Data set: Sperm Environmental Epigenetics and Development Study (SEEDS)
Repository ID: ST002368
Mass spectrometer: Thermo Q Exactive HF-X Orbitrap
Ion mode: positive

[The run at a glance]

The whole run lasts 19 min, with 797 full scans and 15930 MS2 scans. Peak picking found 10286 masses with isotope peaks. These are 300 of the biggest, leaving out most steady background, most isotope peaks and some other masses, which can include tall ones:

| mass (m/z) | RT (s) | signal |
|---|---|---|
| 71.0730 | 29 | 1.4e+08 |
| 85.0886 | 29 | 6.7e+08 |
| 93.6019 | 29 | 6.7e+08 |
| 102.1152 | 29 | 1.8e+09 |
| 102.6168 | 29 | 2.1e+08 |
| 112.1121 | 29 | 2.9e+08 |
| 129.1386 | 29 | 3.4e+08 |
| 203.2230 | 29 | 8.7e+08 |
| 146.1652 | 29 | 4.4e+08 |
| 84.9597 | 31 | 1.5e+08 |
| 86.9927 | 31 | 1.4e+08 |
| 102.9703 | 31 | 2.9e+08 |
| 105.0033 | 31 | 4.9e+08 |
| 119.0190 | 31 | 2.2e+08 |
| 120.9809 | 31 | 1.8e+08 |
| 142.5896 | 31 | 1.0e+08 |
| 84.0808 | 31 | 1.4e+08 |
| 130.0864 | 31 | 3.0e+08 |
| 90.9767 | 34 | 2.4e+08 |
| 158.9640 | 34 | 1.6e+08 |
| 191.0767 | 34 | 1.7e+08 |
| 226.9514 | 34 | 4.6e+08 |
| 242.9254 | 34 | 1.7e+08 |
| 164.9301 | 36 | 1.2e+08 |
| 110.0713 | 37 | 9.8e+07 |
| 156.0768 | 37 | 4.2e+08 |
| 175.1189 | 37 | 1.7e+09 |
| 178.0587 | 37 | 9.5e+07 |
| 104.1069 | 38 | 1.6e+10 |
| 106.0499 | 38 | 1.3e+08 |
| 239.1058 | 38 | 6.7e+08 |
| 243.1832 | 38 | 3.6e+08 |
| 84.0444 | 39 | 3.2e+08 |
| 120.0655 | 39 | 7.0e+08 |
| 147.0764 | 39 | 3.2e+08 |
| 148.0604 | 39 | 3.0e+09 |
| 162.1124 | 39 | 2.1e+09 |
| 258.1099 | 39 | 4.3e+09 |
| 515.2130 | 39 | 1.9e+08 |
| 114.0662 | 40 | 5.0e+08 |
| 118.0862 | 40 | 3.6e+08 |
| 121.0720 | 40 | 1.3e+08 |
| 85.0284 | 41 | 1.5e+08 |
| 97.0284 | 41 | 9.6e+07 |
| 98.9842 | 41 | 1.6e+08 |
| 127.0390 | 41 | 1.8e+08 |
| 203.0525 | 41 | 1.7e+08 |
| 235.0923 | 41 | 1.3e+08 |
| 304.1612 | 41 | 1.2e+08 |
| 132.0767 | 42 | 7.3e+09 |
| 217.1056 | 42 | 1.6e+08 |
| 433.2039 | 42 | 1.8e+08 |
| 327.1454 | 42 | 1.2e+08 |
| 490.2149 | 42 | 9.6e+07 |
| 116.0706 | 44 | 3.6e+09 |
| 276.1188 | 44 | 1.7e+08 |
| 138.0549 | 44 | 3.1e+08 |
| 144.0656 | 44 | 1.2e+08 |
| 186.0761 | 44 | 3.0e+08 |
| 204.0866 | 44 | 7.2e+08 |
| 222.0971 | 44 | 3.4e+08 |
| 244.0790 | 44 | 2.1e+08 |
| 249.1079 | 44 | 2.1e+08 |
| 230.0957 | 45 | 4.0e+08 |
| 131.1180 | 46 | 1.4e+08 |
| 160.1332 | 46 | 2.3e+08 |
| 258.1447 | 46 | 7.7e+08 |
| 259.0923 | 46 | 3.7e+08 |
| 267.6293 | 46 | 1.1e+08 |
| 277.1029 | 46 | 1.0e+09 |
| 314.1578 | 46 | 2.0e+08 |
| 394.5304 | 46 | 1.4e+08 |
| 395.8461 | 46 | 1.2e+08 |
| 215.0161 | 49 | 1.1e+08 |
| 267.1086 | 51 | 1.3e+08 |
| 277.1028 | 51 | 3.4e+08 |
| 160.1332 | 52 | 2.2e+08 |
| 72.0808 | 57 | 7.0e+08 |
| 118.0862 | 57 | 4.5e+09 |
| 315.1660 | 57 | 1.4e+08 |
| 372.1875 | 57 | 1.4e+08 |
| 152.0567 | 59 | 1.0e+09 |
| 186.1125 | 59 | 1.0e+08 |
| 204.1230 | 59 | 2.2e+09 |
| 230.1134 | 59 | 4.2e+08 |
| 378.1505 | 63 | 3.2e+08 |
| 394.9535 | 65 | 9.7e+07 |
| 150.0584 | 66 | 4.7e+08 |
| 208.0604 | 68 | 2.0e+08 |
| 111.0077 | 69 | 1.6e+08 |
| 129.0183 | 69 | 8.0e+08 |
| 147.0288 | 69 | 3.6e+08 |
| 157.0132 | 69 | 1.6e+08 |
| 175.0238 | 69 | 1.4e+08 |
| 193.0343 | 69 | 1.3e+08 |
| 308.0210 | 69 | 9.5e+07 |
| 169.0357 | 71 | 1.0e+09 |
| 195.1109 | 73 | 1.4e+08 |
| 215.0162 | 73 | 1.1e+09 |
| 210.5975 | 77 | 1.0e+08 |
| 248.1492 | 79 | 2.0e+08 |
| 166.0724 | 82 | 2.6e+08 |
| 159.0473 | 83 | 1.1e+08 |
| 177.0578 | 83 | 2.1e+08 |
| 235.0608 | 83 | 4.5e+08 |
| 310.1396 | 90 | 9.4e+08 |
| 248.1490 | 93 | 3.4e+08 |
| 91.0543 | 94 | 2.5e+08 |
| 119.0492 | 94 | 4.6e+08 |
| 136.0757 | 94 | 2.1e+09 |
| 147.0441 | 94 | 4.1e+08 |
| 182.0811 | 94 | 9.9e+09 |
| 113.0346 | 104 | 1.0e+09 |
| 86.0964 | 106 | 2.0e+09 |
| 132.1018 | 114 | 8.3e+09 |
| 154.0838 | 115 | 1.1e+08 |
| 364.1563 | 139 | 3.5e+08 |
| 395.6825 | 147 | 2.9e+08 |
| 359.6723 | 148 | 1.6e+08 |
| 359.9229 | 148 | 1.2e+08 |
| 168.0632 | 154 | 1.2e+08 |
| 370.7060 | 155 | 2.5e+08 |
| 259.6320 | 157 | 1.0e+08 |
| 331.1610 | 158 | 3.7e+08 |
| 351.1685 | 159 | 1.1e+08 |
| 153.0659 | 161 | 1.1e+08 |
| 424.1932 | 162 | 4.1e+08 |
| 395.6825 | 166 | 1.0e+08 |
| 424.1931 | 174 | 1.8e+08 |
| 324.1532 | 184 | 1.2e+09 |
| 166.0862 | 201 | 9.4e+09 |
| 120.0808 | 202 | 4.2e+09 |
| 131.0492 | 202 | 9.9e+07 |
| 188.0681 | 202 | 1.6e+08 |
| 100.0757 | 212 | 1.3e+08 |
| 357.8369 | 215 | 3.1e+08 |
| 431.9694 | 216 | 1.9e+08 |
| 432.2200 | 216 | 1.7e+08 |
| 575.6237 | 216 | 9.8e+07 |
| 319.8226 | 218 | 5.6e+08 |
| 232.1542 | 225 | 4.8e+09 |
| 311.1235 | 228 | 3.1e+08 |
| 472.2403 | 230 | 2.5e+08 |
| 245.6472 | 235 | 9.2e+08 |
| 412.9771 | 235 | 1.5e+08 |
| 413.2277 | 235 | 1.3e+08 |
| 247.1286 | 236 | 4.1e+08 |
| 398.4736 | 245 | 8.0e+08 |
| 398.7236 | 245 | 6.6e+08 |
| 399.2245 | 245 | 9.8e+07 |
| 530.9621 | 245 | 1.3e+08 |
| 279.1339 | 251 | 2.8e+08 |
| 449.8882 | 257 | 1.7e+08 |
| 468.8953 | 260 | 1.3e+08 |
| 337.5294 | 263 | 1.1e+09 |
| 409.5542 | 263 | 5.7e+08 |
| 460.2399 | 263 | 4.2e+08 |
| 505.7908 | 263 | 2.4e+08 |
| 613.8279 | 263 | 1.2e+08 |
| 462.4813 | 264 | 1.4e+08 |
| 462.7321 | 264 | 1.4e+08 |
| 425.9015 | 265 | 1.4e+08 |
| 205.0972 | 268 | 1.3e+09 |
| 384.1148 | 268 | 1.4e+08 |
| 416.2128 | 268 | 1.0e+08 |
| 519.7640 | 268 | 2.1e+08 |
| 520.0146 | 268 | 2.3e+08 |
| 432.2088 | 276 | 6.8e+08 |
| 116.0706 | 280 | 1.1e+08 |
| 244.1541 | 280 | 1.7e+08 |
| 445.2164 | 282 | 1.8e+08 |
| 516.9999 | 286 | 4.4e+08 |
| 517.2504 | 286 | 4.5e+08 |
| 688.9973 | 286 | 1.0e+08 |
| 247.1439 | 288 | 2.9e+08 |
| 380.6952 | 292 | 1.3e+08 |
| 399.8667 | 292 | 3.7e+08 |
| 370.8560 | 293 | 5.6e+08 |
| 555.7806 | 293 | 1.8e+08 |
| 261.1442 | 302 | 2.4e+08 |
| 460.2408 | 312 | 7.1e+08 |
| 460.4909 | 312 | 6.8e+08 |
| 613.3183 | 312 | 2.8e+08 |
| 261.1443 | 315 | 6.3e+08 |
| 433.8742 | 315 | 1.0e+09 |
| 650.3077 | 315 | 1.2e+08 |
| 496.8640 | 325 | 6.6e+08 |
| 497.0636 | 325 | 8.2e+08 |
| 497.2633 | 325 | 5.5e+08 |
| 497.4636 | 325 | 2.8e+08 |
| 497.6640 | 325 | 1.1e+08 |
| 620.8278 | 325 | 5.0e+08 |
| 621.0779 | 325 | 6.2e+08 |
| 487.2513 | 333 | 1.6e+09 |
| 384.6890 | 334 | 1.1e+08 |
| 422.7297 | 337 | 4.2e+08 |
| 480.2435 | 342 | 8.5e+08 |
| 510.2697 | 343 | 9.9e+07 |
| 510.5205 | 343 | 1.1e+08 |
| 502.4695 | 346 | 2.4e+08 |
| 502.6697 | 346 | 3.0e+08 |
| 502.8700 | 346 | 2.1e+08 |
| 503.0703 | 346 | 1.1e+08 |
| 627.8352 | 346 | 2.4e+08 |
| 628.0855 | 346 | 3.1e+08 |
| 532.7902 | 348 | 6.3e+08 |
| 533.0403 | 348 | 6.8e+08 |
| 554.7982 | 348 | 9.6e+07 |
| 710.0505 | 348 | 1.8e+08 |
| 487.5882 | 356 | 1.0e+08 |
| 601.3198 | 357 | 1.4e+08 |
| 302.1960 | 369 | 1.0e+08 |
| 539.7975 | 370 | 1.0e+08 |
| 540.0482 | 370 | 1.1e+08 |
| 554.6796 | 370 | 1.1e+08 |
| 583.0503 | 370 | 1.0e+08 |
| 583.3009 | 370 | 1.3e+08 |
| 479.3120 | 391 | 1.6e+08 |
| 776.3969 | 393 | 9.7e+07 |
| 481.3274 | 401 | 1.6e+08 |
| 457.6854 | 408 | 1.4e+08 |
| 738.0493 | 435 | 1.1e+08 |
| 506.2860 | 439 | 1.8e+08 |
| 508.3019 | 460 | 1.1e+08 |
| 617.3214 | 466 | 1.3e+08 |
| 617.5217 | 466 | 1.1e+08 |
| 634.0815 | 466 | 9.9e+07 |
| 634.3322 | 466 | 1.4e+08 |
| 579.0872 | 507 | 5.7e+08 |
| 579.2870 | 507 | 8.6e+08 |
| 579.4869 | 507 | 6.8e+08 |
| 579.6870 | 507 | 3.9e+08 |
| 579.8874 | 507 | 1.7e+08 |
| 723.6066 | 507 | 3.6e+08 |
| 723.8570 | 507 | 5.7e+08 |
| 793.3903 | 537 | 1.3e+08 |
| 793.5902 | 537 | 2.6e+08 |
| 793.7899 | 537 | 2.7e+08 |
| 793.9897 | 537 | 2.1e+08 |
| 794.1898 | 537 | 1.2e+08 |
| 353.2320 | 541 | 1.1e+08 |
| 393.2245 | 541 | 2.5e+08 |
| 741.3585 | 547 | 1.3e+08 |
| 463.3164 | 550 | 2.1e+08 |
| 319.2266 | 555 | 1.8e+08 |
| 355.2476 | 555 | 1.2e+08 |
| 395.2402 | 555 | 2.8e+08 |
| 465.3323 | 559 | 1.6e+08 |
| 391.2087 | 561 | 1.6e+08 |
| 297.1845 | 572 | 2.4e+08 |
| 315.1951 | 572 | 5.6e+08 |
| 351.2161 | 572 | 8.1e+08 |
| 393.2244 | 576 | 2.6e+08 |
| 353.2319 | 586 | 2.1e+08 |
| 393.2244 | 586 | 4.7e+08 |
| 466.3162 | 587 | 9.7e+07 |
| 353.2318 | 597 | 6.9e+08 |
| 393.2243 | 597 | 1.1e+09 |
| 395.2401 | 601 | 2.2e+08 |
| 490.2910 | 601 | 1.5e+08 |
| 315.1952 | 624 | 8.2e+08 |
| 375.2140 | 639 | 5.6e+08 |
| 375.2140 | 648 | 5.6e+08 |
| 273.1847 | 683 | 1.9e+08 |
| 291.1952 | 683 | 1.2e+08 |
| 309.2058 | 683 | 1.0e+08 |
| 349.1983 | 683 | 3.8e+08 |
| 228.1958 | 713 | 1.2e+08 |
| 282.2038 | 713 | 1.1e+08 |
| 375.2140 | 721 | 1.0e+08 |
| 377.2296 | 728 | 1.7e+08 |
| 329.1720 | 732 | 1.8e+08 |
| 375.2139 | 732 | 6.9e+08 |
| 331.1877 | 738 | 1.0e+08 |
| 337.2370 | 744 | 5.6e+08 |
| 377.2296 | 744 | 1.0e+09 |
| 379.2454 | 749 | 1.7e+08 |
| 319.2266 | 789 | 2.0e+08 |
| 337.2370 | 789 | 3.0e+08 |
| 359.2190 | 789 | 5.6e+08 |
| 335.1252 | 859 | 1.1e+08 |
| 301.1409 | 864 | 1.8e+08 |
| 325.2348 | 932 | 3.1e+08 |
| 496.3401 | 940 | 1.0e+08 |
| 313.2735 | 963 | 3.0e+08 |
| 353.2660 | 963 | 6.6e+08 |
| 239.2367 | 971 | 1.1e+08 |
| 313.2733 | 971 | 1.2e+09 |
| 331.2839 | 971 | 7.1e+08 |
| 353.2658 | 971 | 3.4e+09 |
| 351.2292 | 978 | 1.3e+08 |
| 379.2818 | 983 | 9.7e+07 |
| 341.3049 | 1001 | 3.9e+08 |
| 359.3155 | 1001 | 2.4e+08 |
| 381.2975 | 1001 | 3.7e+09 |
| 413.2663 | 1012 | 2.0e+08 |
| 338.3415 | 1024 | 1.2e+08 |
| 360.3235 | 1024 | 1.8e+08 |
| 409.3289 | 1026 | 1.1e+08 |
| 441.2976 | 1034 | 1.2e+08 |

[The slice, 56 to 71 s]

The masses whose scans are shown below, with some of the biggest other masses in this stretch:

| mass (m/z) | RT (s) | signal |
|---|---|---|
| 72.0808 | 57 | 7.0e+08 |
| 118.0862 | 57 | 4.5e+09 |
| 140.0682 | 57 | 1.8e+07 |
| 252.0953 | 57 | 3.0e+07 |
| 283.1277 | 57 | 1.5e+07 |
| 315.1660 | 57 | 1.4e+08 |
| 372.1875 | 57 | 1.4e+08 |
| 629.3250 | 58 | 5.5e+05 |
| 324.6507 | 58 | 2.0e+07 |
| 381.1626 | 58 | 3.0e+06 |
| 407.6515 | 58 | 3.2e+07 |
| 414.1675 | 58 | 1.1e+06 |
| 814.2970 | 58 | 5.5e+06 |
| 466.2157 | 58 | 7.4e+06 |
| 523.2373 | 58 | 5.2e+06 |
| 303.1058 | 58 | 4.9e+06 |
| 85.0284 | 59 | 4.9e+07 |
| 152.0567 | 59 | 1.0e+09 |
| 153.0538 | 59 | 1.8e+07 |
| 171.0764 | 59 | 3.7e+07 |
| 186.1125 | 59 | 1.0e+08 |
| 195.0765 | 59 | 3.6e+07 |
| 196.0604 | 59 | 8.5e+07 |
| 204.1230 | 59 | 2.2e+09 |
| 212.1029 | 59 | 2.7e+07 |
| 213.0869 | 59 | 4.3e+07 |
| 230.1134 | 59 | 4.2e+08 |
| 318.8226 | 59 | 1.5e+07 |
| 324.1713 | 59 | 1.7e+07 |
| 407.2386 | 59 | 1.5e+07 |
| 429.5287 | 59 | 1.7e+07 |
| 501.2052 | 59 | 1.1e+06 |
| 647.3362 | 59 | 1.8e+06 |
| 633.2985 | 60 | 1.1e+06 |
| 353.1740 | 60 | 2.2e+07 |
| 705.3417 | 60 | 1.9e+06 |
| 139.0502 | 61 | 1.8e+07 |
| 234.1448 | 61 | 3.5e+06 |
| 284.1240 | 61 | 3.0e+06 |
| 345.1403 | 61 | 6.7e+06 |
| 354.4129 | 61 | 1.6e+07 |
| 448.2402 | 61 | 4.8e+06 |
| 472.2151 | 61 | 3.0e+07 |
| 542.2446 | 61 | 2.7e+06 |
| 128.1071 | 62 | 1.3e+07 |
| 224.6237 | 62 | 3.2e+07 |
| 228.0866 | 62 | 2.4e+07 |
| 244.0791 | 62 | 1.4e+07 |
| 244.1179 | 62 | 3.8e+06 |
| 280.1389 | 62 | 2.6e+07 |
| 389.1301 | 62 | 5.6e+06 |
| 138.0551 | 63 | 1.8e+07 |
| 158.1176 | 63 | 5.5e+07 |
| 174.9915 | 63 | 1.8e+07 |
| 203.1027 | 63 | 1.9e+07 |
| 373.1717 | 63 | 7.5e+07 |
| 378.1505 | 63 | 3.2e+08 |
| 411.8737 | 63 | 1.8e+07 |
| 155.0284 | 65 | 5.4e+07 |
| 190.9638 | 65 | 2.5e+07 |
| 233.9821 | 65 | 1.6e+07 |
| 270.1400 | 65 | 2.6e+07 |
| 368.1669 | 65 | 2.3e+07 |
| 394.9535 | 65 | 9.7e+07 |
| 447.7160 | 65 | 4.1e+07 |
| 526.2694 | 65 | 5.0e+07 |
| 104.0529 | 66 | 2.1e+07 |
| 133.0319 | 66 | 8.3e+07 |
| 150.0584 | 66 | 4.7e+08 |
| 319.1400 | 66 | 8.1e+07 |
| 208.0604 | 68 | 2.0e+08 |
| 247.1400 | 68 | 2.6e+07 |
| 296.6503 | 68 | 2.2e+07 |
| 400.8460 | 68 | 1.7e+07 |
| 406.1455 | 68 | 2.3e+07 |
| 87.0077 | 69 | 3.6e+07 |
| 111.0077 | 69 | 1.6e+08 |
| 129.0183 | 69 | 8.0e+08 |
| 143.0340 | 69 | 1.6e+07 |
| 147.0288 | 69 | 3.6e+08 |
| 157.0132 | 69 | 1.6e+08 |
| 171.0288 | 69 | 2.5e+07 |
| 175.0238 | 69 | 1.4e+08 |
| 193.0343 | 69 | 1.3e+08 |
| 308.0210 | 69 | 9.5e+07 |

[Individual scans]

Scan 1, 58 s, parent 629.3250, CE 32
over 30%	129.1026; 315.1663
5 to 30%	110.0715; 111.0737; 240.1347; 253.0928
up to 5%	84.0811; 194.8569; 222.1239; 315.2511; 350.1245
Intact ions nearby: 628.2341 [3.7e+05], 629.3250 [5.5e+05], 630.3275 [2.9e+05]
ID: The ion is C26H45N8O10+. This ion alone may not settle the call. (p = 0.91).
Peak formulas, by exact mass: m/z 84.0811 C5H10N+; m/z 110.0715 C5H8N3+; m/z 129.1026 C6H13N2O+; m/z 240.1347 C11H18N3O3+

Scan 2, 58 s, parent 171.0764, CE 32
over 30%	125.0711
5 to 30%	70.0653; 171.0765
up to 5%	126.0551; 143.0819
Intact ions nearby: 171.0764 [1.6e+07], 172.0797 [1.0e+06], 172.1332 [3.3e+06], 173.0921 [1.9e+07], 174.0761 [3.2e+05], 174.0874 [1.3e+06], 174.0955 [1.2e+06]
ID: The ion is C7H11N2O3+. (p = 1.00). Class: Carboxylic acids and derivatives.
Peak formulas, by exact mass: m/z 70.0653 C4H8N+ loss of C3H3NO3; m/z 125.0711 C6H9N2O+ loss of CH2O2; m/z 171.0765 C7H11N2O3+ precursor

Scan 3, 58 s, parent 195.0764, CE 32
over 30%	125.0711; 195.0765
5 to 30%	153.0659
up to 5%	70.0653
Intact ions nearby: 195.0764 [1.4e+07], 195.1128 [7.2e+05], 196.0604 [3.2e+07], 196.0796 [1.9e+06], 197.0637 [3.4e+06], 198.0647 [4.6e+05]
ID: The ion is C9H11N2O3+. May be an in-source fragment. (p = 1.00).
Peak formulas, by exact mass: m/z 125.0711 C6H9N2O+ loss of C3H2O2; m/z 153.0659 C7H9N2O2+ loss of C2H2O; m/z 195.0765 C9H11N2O3+ precursor

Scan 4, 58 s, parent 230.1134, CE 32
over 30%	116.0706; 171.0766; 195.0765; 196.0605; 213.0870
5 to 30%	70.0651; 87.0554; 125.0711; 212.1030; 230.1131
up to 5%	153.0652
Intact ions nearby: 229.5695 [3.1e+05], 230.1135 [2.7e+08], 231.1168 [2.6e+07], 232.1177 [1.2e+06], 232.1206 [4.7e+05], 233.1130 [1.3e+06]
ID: The ion is C9H16N3O4+. (p = 1.00). Class: Carboxylic acids and derivatives.
Peak formulas, by exact mass: m/z 70.0651 C4H8N+ loss of C5H8N2O4; m/z 87.0554 C3H7N2O+ loss of C6H9NO3; m/z 116.0706 C5H10NO2+ loss of C4H6N2O2; m/z 125.0711 C6H9N2O+ loss of C3H7NO3; m/z 171.0766 C7H11N2O3+ loss of C2H5NO; m/z 195.0765 C9H11N2O3+ loss of H2O + NH3; m/z 212.1030 C9H14N3O3+ loss of H2O; m/z 213.0870 C9H13N2O4+ loss of NH3; m/z 230.1131 C9H16N3O4+ precursor

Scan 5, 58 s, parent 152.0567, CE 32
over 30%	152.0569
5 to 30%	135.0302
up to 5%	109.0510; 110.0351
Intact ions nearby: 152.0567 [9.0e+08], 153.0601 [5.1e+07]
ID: The ion is C5H6N5O+. (p = 1.00). Class: Imidazopyrimidines.
Peak formulas, by exact mass: m/z 109.0510 C4H5N4+ loss of HNCO; m/z 110.0351 C4H4N3O+ loss of CH2N2; m/z 135.0302 C5H3N4O+ loss of NH3; m/z 152.0569 C5H6N5O+ precursor

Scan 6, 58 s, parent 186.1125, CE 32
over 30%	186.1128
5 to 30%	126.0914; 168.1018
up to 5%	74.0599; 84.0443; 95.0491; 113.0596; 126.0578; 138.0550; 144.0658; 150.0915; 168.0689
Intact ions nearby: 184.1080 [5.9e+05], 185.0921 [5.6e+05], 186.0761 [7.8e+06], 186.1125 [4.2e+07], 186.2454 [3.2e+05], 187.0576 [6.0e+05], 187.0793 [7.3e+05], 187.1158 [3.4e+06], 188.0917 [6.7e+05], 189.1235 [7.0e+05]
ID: Ion C9H16NO3+, likely [M+H]+ of C9H15NO3; structure open. (p = 0.84).
Possible structures for C9H15NO3 [M+H]+ (probability): Ecgonine, CN1C2CCC1C(C(=O)O)C(O)C2, p=37%; 2-[(1R,5S)-3-oxa-9-azabicyclo[3.3.1]nonan-7-yl]acetic acid, O=C(O)CC1CC2COCC(C1)N2, p=6%; not listed, p=57%
Peak formulas, by exact mass: m/z 74.0599 C3H8NO+ loss of C6H8O2; m/z 84.0443 C4H6NO+ loss of C5H10O2; m/z 95.0491 C6H7O+ loss of C3H9NO2; m/z 113.0596 C6H9O2+ loss of C3H7NO; m/z 126.0914 C7H12NO+ loss of C2H4O2; m/z 138.0550 C7H8NO2+; m/z 144.0658 C6H10NO3+ loss of C3H6; m/z 150.0915 C9H12NO+ loss of 2 H2O; m/z 168.1018 C9H14NO2+ loss of H2O; m/z 186.1128 C9H16NO3+ precursor

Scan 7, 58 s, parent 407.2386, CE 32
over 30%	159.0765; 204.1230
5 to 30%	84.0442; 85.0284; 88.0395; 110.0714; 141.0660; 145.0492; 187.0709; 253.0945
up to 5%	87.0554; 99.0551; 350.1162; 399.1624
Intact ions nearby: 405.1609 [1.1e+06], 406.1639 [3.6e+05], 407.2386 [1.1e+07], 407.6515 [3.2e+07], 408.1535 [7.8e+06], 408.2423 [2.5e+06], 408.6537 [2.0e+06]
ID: The ion is C18H35N2O8+. (p = 0.97).
Peak formulas, by exact mass: m/z 84.0442 C4H6NO+; m/z 85.0284 C4H5O2+; m/z 88.0395 C3H6NO2+; m/z 99.0551 C4H7N2O+; m/z 141.0660 C6H9N2O2+; m/z 145.0492 C6H9O4+; m/z 159.0765 C6H11N2O3+; m/z 187.0709 C7H11N2O4+; m/z 204.1230 C9H18NO4+

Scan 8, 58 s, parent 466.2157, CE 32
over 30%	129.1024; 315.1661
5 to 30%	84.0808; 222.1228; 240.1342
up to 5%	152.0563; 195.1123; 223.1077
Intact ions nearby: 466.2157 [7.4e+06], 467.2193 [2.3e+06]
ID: Fragments with one fitting formula: 129.1024 C6H13N2O+, 84.0808 C5H10N+. Candidate ion formulas, none certain: C18H28N9O6+ 0.16. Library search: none.

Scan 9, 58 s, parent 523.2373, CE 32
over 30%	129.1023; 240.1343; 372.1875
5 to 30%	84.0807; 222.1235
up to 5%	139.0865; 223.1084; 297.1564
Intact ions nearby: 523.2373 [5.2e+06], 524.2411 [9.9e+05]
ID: Fragments with one fitting formula: 129.1023 C6H13N2O+, 84.0807 C5H10N+. Candidate ion formulas, none certain: C28H35N4O4S+ 0.12. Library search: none.

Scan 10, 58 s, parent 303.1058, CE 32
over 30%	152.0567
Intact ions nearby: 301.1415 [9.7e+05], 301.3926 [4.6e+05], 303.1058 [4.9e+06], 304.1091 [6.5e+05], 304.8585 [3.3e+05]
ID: The ion is C10H11N10O2+. (p = 0.92). Class: Imidazopyrimidines.
Peak formulas, by exact mass: m/z 152.0567 C5H6N5O+ loss of C5H5N5O

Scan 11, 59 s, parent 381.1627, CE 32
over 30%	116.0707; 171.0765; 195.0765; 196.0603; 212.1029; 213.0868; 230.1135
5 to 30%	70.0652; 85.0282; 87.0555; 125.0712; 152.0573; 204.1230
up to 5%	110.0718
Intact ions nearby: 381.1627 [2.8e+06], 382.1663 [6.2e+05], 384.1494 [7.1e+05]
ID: Fragments with one fitting formula: 171.0765 C7H11N2O3+, 125.0712 C6H9N2O+, 116.0707 C5H10NO2+, 87.0555 C3H7N2O+, 85.0282 C4H5O2+, 70.0652 C4H8N+. No formula scored well. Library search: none.

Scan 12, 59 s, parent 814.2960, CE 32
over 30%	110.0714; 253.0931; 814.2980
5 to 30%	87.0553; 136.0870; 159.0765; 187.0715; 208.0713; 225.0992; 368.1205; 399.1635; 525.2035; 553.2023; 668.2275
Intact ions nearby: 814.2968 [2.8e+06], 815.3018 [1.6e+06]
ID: Fragments with one fitting formula: 159.0765 C6H11N2O3+, 136.0870 C7H10N3+, 110.0714 C5H8N3+, 87.0553 C3H7N2O+. Often a marker: 110.0714 (histidine immonium); isomers are possible. No formula scored well. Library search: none.

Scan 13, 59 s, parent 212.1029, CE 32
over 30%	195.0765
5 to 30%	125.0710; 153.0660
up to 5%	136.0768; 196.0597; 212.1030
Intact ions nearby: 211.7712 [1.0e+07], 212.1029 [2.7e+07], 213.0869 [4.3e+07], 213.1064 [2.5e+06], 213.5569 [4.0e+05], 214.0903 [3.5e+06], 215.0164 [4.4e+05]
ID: The ion is C9H14N3O3+. (p = 1.00). Class: Carboxylic acids and derivatives.
Peak formulas, by exact mass: m/z 125.0710 C6H9N2O+ loss of C3H5NO2; m/z 153.0660 C7H9N2O2+ loss of C2H5NO; m/z 195.0765 C9H11N2O3+ loss of NH3; m/z 212.1030 C9H14N3O3+ precursor

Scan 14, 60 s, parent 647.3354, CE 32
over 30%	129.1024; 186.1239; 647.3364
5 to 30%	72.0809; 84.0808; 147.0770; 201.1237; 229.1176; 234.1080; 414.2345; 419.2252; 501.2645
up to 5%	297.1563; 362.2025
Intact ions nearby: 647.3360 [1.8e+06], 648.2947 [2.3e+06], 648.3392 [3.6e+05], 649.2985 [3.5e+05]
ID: Ion C26H47N8O11+, likely [M+H]+ of C26H46N8O11; structure open. (p = 0.99). Class: Carboxylic acids and derivatives.
Peak formulas, by exact mass: m/z 72.0809 C4H10N+; m/z 84.0808 C5H10N+; m/z 129.1024 C6H13N2O+; m/z 147.0770 C5H11N2O3+; m/z 186.1239 C8H16N3O2+; m/z 201.1237 C9H17N2O3+; m/z 229.1176 C10H17N2O4+; m/z 234.1080 C8H16N3O5+; m/z 647.3364 C26H47N8O11+ precursor

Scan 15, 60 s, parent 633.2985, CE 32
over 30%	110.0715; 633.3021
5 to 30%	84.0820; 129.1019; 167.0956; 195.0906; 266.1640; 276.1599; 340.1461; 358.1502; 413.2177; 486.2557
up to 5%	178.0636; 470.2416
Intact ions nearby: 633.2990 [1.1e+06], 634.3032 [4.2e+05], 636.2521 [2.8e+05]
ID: Ion C28H41N8O9+, likely [M+H]+ of C28H40N8O9; structure open. (p = 0.99). Class: Polypeptides.
Possible structures for C28H40N8O9 [M+H]+ (probability): NCCCCC(NC(=O)C(Cc1cnc[nH]1)NC(=O)CNC(=O)C(N)Cc1ccc(O)cc1)C(=O)NC(CCC(=O)O)C(=O)O (in silico), p=11%; not listed, p=89%
Peak formulas, by exact mass: m/z 110.0715 C5H8N3+; m/z 129.1019 C6H13N2O+; m/z 276.1599 C16H22NO3+; m/z 340.1461 C10H22N5O8+; m/z 486.2557 C21H36N5O8+ loss of C7H5N3O; m/z 633.3021 C28H41N8O9+ precursor

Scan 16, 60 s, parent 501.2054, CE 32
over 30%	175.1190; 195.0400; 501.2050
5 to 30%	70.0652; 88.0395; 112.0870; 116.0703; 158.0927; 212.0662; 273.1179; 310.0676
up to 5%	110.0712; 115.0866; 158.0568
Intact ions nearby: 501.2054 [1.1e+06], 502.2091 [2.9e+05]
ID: Fragments with one fitting formula: 158.0927 C6H12N3O2+, 116.0703 C5H10NO2+, 115.0866 C5H11N2O+, 112.0870 C5H10N3+, 110.0712 C5H8N3+, 88.0395 C3H6NO2+, 70.0652 C4H8N+. Often a marker: 70.0652 (proline immonium); isomers are possible. No formula scored well. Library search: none.

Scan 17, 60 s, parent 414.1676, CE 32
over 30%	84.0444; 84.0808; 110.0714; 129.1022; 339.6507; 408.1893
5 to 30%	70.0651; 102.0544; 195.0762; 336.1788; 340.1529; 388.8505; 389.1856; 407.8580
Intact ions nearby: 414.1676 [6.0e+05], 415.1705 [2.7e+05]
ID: Fragments with one fitting formula: 129.1022 C6H13N2O+, 110.0714 C5H8N3+, 102.0544 C4H8NO2+, 84.0808 C5H10N+, 84.0444 C4H6NO+, 70.0651 C4H8N+. Often a marker: 110.0714 (histidine immonium), 84.0808 (lysine or pipecolate immonium), 84.0444 (glutamate or glutamine fragment); isomers are possible. No formula scored well. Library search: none.

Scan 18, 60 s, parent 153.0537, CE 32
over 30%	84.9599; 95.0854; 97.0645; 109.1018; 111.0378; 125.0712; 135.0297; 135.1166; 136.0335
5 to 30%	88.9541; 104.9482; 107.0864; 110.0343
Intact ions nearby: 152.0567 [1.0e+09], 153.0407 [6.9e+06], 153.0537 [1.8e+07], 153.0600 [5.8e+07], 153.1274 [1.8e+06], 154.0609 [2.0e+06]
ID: Fragments with one fitting formula: 110.0343 C4H4N3O+, 97.0645 C6H9O+. No formula scored well. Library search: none. The spectrum may be mixed.

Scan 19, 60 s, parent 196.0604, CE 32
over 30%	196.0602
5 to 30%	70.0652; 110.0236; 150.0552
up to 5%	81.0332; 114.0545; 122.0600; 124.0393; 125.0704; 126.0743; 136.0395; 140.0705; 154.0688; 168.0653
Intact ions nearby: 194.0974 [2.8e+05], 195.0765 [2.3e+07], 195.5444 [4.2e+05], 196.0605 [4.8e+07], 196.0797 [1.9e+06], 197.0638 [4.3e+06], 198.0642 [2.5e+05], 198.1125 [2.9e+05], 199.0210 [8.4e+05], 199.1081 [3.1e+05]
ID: Elutes with scan 4, and the two masses fit one molecule, C9H12N2O4, as [M+NH4]+ there and [M+H-NH3]+ here. The ion is then C9H10NO4+.
Peak formulas, by exact mass: m/z 81.0332 C5H5O+ loss of C4H5NO3; m/z 110.0236 C5H4NO2+ loss of C4H6O2; m/z 114.0545 C5H8NO2+ loss of C4H2O2; m/z 122.0600 C7H8NO+ loss of C2H2O3; m/z 124.0393 C6H6NO2+ loss of C3H4O2; m/z 136.0395 C7H6NO2+ loss of C2H4O2; m/z 140.0705 C7H10NO2+ loss of C2O2; m/z 150.0552 C8H8NO2+ loss of CH2O2; m/z 168.0653 C8H10NO3+ loss of CO; m/z 196.0602 C9H10NO4+ precursor

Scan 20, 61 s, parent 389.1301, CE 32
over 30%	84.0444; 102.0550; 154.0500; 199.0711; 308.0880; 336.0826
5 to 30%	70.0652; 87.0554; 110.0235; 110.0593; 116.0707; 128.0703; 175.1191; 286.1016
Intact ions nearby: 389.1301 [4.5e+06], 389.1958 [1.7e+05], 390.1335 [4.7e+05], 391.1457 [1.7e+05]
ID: Tentative composition C14H21N4O9+. (p = 0.76).
Peak formulas, by exact mass: m/z 70.0652 C4H8N+; m/z 84.0444 C4H6NO+; m/z 87.0554 C3H7N2O+; m/z 102.0550 C4H8NO2+; m/z 110.0235 C5H4NO2+; m/z 110.0593 C6H8NO+; m/z 116.0707 C5H10NO2+; m/z 128.0703 C6H10NO2+; m/z 154.0500 C7H8NO3+; m/z 175.1191 C6H15N4O2+; m/z 199.0711 C8H11N2O4+ loss of C6H10N2O5; m/z 308.0880 C13H14N3O6+; m/z 336.0826 C14H14N3O7+ loss of 2 H2O + NH3

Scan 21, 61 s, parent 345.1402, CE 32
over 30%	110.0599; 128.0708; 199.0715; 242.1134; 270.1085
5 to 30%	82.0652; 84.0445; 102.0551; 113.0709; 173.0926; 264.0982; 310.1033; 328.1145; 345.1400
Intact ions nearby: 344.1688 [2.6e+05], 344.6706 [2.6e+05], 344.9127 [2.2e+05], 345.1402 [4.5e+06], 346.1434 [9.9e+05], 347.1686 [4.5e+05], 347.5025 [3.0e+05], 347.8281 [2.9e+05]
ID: The ion is C13H21N4O7+. (p = 0.93).
Peak formulas, by exact mass: m/z 82.0652 C5H8N+; m/z 84.0445 C4H6NO+; m/z 102.0551 C4H8NO2+; m/z 110.0599 C6H8NO+; m/z 113.0709 C5H9N2O+; m/z 128.0708 C6H10NO2+; m/z 173.0926 C7H13N2O3+ loss of C6H8N2O4; m/z 199.0715 C8H11N2O4+ loss of C5H10N2O3; m/z 242.1134 C10H16N3O4+ loss of C3H5NO3; m/z 264.0982 C12H14N3O4+; m/z 270.1085 C11H16N3O5+ loss of C2H5NO2; m/z 310.1033 C13H16N3O6+ loss of H2O + NH3; m/z 328.1145 C13H18N3O7+ loss of NH3; m/z 345.1400 C13H21N4O7+ precursor

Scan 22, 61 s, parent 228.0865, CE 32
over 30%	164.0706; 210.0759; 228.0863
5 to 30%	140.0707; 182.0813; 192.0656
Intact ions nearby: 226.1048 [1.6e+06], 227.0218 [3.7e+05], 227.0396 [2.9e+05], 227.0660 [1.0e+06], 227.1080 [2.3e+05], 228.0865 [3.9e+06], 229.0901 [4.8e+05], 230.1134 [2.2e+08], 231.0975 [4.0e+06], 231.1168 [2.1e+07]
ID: Ion C10H14NO5+, likely [M+H]+ of C10H13NO5; structure open. (p = 0.96).
Peak formulas, by exact mass: m/z 140.0707 C7H10NO2+ loss of C3H4O3; m/z 164.0706 C9H10NO2+ loss of CH2O2 + H2O; m/z 182.0813 C9H12NO3+ loss of CH2O2; m/z 192.0656 C10H10NO3+ loss of 2 H2O; m/z 210.0759 C10H12NO4+ loss of H2O; m/z 228.0863 C10H14NO5+ precursor

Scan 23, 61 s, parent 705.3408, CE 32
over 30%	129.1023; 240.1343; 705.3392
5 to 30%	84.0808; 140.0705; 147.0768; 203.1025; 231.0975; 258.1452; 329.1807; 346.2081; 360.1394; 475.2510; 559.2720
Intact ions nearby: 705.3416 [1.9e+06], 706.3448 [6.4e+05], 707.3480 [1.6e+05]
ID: Ion C28H49N8O13+, likely [M+H]+ of C28H48N8O13; structure open. (p = 0.99).
Peak formulas, by exact mass: m/z 84.0808 C5H10N+; m/z 129.1023 C6H13N2O+; m/z 140.0705 C7H10NO2+; m/z 147.0768 C5H11N2O3+; m/z 203.1025 C8H15N2O4+; m/z 231.0975 C9H15N2O5+; m/z 240.1343 C11H18N3O3+; m/z 258.1452 C11H20N3O4+; m/z 329.1807 C13H29O9+; m/z 346.2081 C14H28N5O5+; m/z 559.2720 C23H39N6O10+ loss of C5H10N2O3; m/z 705.3392 C28H49N8O13+ precursor

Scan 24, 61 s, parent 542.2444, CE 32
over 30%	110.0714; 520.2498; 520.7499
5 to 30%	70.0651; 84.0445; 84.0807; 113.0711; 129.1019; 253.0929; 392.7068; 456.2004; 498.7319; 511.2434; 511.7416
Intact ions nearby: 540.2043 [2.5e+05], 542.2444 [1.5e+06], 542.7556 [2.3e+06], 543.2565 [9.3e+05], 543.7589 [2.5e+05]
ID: Fragments with one fitting formula: 113.0711 C5H9N2O+, 110.0714 C5H8N3+, 84.0807 C5H10N+, 84.0445 C4H6NO+, 70.0651 C4H8N+. Often a marker: 110.0714 (histidine immonium), 84.0807 (lysine or pipecolate immonium), 70.0651 (proline immonium); isomers are possible. No formula scored well. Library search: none. The spectrum may be mixed.

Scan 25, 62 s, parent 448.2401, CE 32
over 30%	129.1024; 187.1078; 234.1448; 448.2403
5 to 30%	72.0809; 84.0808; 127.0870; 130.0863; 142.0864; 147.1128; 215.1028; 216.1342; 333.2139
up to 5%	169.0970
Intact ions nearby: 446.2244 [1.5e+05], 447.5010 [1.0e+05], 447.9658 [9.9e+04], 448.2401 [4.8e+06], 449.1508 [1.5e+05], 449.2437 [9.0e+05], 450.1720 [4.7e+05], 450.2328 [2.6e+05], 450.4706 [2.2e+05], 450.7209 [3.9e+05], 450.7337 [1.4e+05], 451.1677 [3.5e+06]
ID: Ion C18H34N5O8+, likely [M+H]+ of C18H33N5O8; structure open. (p = 1.00). Class: Polypeptides.
Possible structures for C18H33N5O8 [M+H]+ (probability): CC(C)C(NC(=O)C(N)CC(=O)O)C(=O)NC(CO)C(=O)NC(CCCCN)C(=O)O (in silico), p=15%; not listed, p=85%
Peak formulas, by exact mass: m/z 72.0809 C4H10N+; m/z 84.0808 C5H10N+; m/z 127.0870 C6H11N2O+; m/z 129.1024 C6H13N2O+; m/z 130.0863 C6H12NO2+; m/z 142.0864 C7H12NO2+; m/z 147.1128 C6H15N2O2+; m/z 169.0970 C8H13N2O2+; m/z 187.1078 C8H15N2O3+; m/z 215.1028 C9H15N2O4+; m/z 216.1342 C9H18N3O3+; m/z 234.1448 C9H20N3O4+; m/z 333.2139 C14H29N4O5+ loss of C4H5NO3; m/z 448.2403 C18H34N5O8+ precursor

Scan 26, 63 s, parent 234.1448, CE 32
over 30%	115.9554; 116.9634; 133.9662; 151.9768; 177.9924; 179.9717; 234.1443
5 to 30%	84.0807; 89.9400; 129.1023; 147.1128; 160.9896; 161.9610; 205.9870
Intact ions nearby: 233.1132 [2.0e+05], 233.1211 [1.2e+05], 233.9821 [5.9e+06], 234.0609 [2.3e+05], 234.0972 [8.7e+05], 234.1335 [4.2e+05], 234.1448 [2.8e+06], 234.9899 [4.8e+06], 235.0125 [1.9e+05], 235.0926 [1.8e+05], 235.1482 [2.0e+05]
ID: Comes out with scan 25, which has this ion among its fragments, so it may be a piece broken off in the ion source. Going by this scan only: The ion is C9H20N3O4+. A better scan would help confirm this. Much of the strong signal is not assigned to this ion. The spectrum may be mixed.

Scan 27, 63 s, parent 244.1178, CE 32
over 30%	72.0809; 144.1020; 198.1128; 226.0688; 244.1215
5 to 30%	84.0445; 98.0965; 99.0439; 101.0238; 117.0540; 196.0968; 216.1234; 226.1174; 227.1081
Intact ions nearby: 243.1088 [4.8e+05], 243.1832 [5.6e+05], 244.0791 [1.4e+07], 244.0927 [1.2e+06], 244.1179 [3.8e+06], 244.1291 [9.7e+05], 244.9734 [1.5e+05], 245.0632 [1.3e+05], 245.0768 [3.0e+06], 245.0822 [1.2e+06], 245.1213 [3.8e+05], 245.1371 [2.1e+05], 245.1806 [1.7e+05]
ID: The ion is C11H18NO5+. May be an in-source fragment. (p = 0.98).
Peak formulas, by exact mass: m/z 72.0809 C4H10N+ loss of C7H8O5; m/z 84.0445 C4H6NO+ loss of C7H12O4; m/z 98.0965 C6H12N+ loss of C5H6O5; m/z 99.0439 C5H7O2+ loss of C6H11NO3; m/z 101.0238 C4H5O3+ loss of C7H13NO2; m/z 117.0540 C5H9O3+ loss of C6H9NO2; m/z 144.1020 C7H14NO2+ loss of C4H4O3; m/z 196.0968 C10H14NO3+ loss of CH4O2; m/z 198.1128 C10H16NO3+ loss of CH2O2; m/z 216.1234 C10H18NO4+ loss of CO

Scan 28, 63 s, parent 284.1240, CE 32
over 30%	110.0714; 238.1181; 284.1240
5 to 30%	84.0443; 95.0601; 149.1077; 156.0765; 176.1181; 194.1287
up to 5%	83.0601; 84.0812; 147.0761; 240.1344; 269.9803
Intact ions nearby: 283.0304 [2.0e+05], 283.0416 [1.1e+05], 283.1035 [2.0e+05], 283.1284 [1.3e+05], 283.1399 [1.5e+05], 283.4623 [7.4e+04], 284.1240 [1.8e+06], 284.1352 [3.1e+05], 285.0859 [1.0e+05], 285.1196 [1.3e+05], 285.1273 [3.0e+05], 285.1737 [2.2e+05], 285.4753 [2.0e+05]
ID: Ion C12H18N3O5+, likely [M+H]+ of C12H17N3O5; structure open. (p = 0.97). Class: Carboxylic acids and derivatives.
Peak formulas, by exact mass: m/z 83.0601 C4H7N2+; m/z 84.0443 C4H6NO+; m/z 84.0812 C5H10N+; m/z 95.0601 C5H7N2+ loss of C7H11NO5; m/z 110.0714 C5H8N3+ loss of C7H10O5; m/z 147.0761 C5H11N2O3+ loss of C7H7NO2; m/z 149.1077 C9H13N2+ loss of C3H5NO5; m/z 156.0765 C6H10N3O2+ loss of C6H8O3; m/z 176.1181 C10H14N3+ loss of C2H4O5; m/z 194.1287 C10H16N3O+ loss of C2H2O4; m/z 238.1181 C11H16N3O3+ loss of CH2O2; m/z 240.1344 C11H18N3O3+ loss of CO2; m/z 284.1240 C12H18N3O5+ precursor

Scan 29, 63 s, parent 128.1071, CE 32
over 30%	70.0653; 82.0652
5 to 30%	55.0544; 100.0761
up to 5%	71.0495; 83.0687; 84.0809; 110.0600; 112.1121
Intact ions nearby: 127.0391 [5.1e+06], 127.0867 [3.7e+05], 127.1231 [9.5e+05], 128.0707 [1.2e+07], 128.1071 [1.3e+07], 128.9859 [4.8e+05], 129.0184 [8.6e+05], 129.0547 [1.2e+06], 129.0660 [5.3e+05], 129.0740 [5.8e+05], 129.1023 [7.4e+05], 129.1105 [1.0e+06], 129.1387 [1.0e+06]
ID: The ion is C7H14NO+. (p = 0.92).
Peak formulas, by exact mass: m/z 55.0544 C4H7+ loss of C3H7NO; m/z 70.0653 C4H8N+ loss of C3H6O; m/z 82.0652 C5H8N+ loss of C2H6O; m/z 100.0761 C5H10NO+ loss of C2H4

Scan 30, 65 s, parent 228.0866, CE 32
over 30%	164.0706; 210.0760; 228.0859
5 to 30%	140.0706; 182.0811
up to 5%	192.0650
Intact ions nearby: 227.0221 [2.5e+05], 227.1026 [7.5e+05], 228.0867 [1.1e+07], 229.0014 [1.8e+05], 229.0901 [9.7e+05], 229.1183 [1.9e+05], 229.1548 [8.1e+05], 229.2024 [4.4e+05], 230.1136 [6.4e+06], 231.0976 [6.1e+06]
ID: Ion C10H14NO5+, likely [M+H]+ of C10H13NO5; structure open. (p = 0.96).
Peak formulas, by exact mass: m/z 140.0706 C7H10NO2+ loss of C3H4O3; m/z 164.0706 C9H10NO2+ loss of CH2O2 + H2O; m/z 182.0811 C9H12NO3+ loss of CH2O2; m/z 192.0650 C10H10NO3+ loss of 2 H2O; m/z 210.0760 C10H12NO4+ loss of H2O; m/z 228.0859 C10H14NO5+ precursor

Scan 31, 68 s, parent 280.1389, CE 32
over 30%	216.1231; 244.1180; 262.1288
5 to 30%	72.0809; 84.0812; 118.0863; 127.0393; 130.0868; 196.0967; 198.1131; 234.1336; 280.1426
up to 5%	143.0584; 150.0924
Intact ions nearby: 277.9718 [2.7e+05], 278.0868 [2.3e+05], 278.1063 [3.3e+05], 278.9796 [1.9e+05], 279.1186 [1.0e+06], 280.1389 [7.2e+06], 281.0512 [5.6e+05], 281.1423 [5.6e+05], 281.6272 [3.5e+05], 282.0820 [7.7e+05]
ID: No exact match. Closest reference: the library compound, CC(C)CC(NC(C=O)C(O)C(O)C(O)CO)C(=O)O ([M+H]+ 294.1547), shifted by -14.0157 (-CH2). So [M+H]+ of C11H21NO7. Most simply one CH2 fewer (demethylated form or lower homolog), position undetermined. The formula is firmer than the structure.
Peak formulas, by exact mass: m/z 72.0809 C4H10N+; m/z 118.0863 C5H12NO2+ loss of C6H10O5; m/z 127.0393 C6H7O3+; m/z 150.0924 C9H12NO+; m/z 196.0967 C10H14NO3+; m/z 198.1131 C10H16NO3+; m/z 216.1231 C10H18NO4+ loss of CH2O2 + H2O; m/z 234.1336 C10H20NO5+ loss of CH2O2; m/z 244.1180 C11H18NO5+ loss of 2 H2O; m/z 262.1288 C11H20NO6+ loss of H2O

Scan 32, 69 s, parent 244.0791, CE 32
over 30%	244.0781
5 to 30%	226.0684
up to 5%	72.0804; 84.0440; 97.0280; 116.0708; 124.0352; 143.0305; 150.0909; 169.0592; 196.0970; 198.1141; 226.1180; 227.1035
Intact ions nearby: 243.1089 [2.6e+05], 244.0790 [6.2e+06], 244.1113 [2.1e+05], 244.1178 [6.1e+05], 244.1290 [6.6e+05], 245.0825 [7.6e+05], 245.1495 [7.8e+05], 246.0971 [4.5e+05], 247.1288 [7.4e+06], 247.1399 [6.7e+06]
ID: Ion C8H15NNaO6+, likely [M+Na]+ of C8H15NO6; structure open. (p = 0.99).
Possible structures for C8H15NO6 [M+Na]+ (probability): N-acetylglucosamine, CC(=O)NC1C(O)OC(CO)C(O)C1O, p=9%; N-Acetyl-D-Mannosamine, CC(=O)NC(C=O)C(O)C(O)C(O)CO, p=3%; not listed, p=88%
Peak formulas, by exact mass: m/z 72.0804 C4H10N+ loss of C4H5NaO6; m/z 84.0440 C4H6NO+ loss of C4H9NaO5; m/z 97.0280 C5H5O2+; m/z 116.0708 C5H10NO2+ loss of C3H5NaO4; m/z 226.0684 C8H13NNaO5+ loss of H2O; m/z 244.0781 C8H15NNaO6+ precursor

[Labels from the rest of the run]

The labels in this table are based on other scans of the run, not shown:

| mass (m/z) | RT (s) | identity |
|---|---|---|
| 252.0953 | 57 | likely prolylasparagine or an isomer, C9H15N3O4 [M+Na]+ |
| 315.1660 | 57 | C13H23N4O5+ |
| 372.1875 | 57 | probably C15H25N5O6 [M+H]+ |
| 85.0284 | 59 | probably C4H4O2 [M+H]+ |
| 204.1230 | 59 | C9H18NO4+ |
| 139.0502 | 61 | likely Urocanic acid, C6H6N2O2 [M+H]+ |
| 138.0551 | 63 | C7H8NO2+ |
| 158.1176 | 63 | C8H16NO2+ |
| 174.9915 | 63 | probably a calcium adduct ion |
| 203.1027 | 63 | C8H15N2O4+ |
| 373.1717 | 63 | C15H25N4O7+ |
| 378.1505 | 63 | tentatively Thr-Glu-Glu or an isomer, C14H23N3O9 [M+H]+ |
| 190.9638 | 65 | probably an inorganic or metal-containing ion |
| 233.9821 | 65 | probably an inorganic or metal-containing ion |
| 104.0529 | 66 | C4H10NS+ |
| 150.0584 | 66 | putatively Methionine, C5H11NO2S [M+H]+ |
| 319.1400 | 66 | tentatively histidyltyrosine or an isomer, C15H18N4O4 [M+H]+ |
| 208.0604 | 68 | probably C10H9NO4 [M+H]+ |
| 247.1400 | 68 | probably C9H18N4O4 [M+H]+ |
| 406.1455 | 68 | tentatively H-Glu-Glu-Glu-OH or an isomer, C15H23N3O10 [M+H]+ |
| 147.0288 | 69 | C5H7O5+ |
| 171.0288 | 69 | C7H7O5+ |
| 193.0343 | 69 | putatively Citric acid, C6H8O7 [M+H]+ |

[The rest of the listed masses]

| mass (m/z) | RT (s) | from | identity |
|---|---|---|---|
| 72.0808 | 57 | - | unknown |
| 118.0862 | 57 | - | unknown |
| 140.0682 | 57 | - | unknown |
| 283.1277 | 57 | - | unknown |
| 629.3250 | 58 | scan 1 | probably C26H45N8O10+ |
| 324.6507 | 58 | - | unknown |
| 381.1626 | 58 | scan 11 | unknown |
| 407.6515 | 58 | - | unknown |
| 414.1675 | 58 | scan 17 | unknown |
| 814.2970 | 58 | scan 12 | unknown |
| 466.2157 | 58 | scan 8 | unknown |
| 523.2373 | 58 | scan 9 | unknown |
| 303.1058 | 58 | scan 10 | C10H11N10O2+ |
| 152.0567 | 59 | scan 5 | C5H6N5O+ |
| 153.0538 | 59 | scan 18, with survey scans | probably an isotope peak of 152.0567 |
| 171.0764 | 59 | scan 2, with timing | C7H11N2O3+, probably an in-source fragment of the molecule that gives 230.1134 (C9H12N2O4) |
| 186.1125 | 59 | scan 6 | probably C9H15NO3 [M+H]+ |
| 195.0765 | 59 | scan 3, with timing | probably [M+H-H2O]+ of the molecule that gives 230.1134 (C9H12N2O4) |
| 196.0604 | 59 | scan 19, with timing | probably [M+H-NH3]+ of the molecule that gives 230.1134 (C9H12N2O4) |
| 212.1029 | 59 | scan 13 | C9H14N3O3+ |
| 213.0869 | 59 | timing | probably [M+H]+ of the molecule that gives 230.1134 (C9H12N2O4) |
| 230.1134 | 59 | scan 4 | C9H16N3O4+, which with 213.0869, 195.0765, 196.0604 and 171.0764 fits [M+NH4]+ of C9H12N2O4 |
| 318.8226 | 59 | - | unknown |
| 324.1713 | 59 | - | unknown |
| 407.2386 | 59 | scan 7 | C18H35N2O8+ |
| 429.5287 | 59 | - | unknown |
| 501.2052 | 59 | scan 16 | unknown |
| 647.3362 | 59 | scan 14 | probably C26H46N8O11 [M+H]+ |
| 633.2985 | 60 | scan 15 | probably C28H40N8O9 [M+H]+ |
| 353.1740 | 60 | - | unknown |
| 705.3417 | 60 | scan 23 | probably C28H48N8O13 [M+H]+ |
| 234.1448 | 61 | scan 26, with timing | C9H20N3O4+, probably an in-source fragment of the molecule that gives 448.2402 (C18H33N5O8) |
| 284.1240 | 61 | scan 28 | probably C12H17N3O5 [M+H]+ |
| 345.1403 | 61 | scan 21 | C13H21N4O7+ |
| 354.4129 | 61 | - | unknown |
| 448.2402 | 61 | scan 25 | probably C18H33N5O8 [M+H]+ |
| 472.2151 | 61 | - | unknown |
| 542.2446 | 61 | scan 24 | unknown |
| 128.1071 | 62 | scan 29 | C7H14NO+ |
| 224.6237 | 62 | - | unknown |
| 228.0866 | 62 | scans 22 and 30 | probably C10H13NO5 [M+H]+ |
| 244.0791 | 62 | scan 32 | probably C8H15NO6 [M+Na]+ |
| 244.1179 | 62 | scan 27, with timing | probably [M+H-2H2O]+ of the molecule that gives 280.1389 (C11H21NO7) |
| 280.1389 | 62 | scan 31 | probably C11H21NO7 [M+H]+ |
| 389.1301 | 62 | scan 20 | tentatively C14H21N4O9+ |
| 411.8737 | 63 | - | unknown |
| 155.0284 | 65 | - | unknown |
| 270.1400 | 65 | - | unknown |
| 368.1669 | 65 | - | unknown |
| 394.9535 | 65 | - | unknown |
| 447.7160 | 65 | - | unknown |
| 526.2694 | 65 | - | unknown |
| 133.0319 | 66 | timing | probably [M+H-NH3]+ of the molecule that gives 150.0584 (putatively Methionine) |
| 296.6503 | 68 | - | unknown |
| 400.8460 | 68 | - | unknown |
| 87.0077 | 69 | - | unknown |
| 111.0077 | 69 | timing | probably [M+H-2H2O]+ of the molecule that gives 147.0288 (C5H6O5) |
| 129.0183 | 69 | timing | probably [M+H-H2O]+ of the molecule that gives 147.0288 (C5H6O5) |
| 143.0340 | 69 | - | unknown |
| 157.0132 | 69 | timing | probably [M+H-2H2O]+ of the molecule that gives 193.0343 (putatively Citric acid) |
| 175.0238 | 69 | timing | probably [M+H-H2O]+ of the molecule that gives 193.0343 (putatively Citric acid) |
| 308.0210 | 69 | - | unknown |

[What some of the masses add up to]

- At 59 s, 5 masses probably come from one molecule, C9H12N2O4: 230.1134 [M+NH4]+, 213.0869 [M+H]+, 195.0765 [M+H-H2O]+, 196.0604 [M+H-NH3]+ and 171.0764 fragment.
- At 61 s, 2 masses probably come from one molecule, C18H33N5O8: 448.2402 [M+H]+ and 234.1448 fragment.
- At 62 s, 2 masses probably come from one molecule, C11H21NO7: 280.1389 [M+H]+ and 244.1179 [M+H-2H2O]+.
- At 66 s, 2 masses probably come from one molecule, putatively Methionine (C5H11NO2S): 150.0584 [M+H]+ and 133.0319 [M+H-NH3]+.
- At 69 s, 3 masses probably come from one molecule, putatively Citric acid (C6H8O7): 193.0343 [M+H]+, 175.0238 [M+H-H2O]+ and 157.0132 [M+H-2H2O]+.
- At 69 s, 3 masses probably come from one molecule, C5H6O5: 147.0288 [M+H]+, 129.0183 [M+H-H2O]+ and 111.0077 [M+H-2H2O]+.